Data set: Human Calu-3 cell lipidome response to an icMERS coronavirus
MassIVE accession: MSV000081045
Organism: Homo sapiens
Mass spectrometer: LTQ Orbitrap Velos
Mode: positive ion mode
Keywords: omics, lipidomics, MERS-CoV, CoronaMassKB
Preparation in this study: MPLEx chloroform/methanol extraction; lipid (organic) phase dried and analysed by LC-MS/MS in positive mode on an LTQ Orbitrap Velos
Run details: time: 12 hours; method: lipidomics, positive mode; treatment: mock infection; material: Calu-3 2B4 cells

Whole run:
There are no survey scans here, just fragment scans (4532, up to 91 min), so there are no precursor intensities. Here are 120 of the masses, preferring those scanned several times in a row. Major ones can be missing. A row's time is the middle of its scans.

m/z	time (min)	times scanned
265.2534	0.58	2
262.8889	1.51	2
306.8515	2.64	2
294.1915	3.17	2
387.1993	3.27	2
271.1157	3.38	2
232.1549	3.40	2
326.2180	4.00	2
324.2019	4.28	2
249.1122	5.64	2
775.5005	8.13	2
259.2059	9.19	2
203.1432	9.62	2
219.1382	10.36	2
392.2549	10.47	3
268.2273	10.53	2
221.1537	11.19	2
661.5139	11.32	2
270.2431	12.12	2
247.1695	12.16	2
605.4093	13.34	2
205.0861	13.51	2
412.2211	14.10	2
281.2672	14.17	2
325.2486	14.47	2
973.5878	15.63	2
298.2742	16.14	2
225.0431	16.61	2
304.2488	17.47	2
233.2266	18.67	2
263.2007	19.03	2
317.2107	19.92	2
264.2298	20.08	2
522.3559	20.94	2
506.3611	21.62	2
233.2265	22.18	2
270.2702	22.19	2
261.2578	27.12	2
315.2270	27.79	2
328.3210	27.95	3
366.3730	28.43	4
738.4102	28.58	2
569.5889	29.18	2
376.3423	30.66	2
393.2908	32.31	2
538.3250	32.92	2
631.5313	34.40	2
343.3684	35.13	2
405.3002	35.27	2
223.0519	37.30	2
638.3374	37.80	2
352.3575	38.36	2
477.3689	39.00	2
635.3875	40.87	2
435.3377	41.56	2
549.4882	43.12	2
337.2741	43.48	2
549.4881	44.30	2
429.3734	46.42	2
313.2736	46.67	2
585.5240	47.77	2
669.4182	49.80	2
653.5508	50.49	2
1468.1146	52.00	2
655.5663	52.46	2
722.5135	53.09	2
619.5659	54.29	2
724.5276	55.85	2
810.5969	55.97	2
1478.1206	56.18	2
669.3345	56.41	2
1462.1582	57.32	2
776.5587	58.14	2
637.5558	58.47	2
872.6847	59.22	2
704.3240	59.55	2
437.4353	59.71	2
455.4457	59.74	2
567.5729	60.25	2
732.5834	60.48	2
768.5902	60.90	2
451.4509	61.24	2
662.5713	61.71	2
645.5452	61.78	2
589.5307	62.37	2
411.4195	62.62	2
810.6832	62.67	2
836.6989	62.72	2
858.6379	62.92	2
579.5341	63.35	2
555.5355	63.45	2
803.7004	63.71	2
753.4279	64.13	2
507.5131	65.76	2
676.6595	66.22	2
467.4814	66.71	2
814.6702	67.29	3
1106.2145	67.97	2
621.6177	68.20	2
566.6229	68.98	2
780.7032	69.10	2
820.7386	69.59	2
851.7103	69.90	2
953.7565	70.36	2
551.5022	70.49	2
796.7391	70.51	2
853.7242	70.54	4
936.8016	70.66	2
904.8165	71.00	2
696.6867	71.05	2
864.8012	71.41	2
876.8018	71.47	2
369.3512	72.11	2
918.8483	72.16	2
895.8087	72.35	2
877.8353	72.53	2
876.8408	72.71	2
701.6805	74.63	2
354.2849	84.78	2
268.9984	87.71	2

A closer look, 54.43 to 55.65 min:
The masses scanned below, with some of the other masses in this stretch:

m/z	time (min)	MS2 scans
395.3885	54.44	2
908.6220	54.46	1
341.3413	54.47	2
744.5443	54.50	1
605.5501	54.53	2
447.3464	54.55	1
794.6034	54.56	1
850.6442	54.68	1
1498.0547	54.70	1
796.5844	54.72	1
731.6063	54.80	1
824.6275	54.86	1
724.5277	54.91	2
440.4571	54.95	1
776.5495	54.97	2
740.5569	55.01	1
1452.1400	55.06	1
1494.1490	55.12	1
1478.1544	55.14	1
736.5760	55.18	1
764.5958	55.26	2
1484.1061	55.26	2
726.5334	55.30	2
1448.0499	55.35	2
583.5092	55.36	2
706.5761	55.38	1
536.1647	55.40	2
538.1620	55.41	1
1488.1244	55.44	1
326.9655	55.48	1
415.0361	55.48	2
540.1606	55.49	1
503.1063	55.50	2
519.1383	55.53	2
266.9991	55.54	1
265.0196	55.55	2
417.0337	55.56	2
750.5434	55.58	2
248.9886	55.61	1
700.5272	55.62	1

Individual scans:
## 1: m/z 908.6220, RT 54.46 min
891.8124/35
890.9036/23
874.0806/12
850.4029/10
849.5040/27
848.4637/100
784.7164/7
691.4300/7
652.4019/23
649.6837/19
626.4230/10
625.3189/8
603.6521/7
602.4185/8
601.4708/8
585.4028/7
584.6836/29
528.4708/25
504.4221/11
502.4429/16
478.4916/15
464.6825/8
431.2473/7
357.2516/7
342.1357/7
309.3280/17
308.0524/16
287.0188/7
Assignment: Ion formula probably C47H91NO13P+. A better scan would help confirm this. Some main peaks are unassigned, so the spectrum may be mixed.

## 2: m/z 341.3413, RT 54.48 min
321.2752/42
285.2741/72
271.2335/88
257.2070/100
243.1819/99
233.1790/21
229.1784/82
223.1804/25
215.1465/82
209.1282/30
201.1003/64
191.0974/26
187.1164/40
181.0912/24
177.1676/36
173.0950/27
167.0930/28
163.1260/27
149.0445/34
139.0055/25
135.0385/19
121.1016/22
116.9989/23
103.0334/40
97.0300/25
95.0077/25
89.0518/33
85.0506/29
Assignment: Ion formula probably C22H45O2+. Some main peaks are unassigned, so the spectrum may be mixed.

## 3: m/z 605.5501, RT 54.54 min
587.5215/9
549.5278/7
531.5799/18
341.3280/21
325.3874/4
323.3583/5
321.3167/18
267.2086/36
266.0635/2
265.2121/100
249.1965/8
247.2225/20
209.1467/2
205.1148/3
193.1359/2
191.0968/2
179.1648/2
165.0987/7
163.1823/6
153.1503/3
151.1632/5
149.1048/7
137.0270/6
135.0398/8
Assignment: Ion formula probably C39H73O4+.

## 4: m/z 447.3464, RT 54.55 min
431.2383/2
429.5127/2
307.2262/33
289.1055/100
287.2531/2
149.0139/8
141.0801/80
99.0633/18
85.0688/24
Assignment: Ion formula probably C28H47O4+. A better scan would help confirm this. Some main peaks are unassigned, so the spectrum may be mixed.

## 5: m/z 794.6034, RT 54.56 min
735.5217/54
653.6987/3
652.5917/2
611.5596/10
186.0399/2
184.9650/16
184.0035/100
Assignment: Ion formula probably C46H85NO7P+. A better scan would help confirm this.

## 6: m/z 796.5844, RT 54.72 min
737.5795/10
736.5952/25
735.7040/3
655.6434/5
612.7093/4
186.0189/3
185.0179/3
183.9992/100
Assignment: Ion formula probably C45H83NO8P+. A better scan would help confirm this.

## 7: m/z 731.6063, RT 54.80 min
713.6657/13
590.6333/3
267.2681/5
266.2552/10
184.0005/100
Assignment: Composition C41H84N2O6P+; not identified further. A better scan would help confirm this.
Fragment ions:
m/z 184.0005 C3H7NO6P+
m/z 267.2681 C18H35O+

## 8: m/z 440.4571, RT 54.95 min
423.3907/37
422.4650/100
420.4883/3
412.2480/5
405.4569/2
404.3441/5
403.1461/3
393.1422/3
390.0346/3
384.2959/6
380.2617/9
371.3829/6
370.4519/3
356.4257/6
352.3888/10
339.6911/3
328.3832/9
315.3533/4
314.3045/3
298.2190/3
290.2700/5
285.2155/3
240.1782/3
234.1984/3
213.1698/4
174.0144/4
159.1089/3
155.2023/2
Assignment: Ion formula probably C27H58N3O+. A better scan would help confirm this. Some main peaks are unassigned, so the spectrum may be mixed.

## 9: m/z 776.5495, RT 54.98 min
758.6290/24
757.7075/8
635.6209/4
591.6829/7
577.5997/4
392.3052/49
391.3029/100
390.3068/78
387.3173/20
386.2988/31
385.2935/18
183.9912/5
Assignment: Ion formula probably C45H77NO7P+. The selected precursor is its M+2 isotope peak.

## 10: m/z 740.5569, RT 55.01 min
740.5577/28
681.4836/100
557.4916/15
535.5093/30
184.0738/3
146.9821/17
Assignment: Tentatively the lipid PC O-32:1 (C40H80NO7P, [M+Na]+).
Fragment ions:
m/z 146.9821 C2H5NaO4P+
m/z 535.5093 C35H67O3+
m/z 681.4836 C37H71NaO7P+ (C3H9N lost)
m/z 740.5577 C40H80NNaO7P+ precursor

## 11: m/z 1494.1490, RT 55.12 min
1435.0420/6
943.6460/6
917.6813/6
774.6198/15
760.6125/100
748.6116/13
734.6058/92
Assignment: Ion formula probably C80H164N2NaO16P2+. This ion alone may not settle the call. Some main peaks are unassigned, so the spectrum may be mixed.

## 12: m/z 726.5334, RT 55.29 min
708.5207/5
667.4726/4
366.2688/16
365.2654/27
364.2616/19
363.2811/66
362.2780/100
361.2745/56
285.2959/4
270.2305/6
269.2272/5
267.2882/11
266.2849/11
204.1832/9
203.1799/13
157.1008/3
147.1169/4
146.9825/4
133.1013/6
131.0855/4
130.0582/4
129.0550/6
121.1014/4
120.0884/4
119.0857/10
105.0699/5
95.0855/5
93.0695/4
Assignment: Ion formula probably C41H75NO7P+. The selected precursor is its M+2 isotope peak.

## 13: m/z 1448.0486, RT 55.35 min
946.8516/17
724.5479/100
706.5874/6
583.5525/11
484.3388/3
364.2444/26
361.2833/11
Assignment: Ion formula probably C82H149N2O14P2+. This ion alone may not settle the call. Some main peaks are unassigned, so the spectrum may be mixed.

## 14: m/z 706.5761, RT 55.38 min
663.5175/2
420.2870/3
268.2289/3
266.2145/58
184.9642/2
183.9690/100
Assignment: Ion formula probably C39H81NO7P+. A better scan would help confirm this.

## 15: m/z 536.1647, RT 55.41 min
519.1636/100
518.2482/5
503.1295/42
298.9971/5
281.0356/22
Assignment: Reads as siloxane background ion. A better scan would help confirm this.

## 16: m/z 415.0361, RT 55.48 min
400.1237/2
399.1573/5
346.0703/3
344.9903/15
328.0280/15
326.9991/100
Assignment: Reads as inorganic or metal-containing ion. A better scan would help confirm this.

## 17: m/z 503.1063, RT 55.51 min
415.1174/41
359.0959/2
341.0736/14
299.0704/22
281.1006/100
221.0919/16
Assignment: Reads as siloxane background ion. A better scan would help confirm this.

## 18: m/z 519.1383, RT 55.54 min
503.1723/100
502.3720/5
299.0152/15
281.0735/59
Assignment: Reads as siloxane background ion. A better scan would help confirm this.

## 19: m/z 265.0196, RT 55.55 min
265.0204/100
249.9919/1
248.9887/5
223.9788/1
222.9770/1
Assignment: Reads as inorganic or metal-containing ion.

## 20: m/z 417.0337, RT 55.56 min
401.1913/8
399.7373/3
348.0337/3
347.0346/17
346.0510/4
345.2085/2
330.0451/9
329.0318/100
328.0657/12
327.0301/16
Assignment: Reads as inorganic or metal-containing ion. A better scan would help confirm this.

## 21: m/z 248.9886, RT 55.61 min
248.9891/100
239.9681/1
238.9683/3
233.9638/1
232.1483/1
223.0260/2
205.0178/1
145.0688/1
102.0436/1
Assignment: Reads as inorganic or metal-containing ion. A better scan would help confirm this.

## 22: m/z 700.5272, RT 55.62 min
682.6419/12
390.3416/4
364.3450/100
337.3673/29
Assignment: Ion formula probably C39H75NO7P+. A better scan would help confirm this. Some main peaks are unassigned, so the spectrum may be mixed.

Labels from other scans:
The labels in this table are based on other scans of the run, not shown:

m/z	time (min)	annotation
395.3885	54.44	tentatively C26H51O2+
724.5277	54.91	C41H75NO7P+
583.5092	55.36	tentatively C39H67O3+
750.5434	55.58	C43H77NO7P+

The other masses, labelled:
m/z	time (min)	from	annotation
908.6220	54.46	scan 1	tentatively C47H91NO13P+ (the spectrum may be mixed)
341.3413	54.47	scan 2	tentatively C22H45O2+ (the spectrum may be mixed)
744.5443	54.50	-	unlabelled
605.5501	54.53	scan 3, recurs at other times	tentatively C39H73O4+ (perhaps background, or a peak's tail)
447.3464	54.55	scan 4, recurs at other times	tentatively C28H47O4+ (the spectrum may be mixed) (perhaps background, or a peak's tail)
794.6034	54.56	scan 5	tentatively C46H85NO7P+
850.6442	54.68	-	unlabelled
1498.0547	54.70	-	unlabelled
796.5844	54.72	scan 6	tentatively C45H83NO8P+
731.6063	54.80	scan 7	probably C41H84N2O6P+
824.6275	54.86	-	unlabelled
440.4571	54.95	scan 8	tentatively C27H58N3O+ (the spectrum may be mixed)
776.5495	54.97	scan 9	perhaps an isotope peak of C45H77NO7P+
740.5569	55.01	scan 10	tentatively PC O-32:1, C40H80NO7P [M+Na]+
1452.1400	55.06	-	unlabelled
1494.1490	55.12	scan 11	tentatively C80H164N2NaO16P2+ (the spectrum may be mixed)
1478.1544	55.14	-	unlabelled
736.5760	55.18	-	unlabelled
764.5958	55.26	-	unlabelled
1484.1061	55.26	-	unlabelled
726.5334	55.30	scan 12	perhaps an isotope peak of C41H75NO7P+
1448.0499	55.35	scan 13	tentatively C82H149N2O14P2+ (the spectrum may be mixed)
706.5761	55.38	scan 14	tentatively C39H81NO7P+
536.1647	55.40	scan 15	probably a siloxane background ion
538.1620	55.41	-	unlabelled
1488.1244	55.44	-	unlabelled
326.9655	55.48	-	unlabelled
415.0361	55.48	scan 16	probably an inorganic or metal-containing ion
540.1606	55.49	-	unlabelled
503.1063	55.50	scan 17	probably a siloxane background ion
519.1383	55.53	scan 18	probably a siloxane background ion
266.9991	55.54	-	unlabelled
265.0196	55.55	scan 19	probably an inorganic or metal-containing ion
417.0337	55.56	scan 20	probably an inorganic or metal-containing ion
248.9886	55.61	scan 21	probably an inorganic or metal-containing ion
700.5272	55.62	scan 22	tentatively C39H75NO7P+ (the spectrum may be mixed)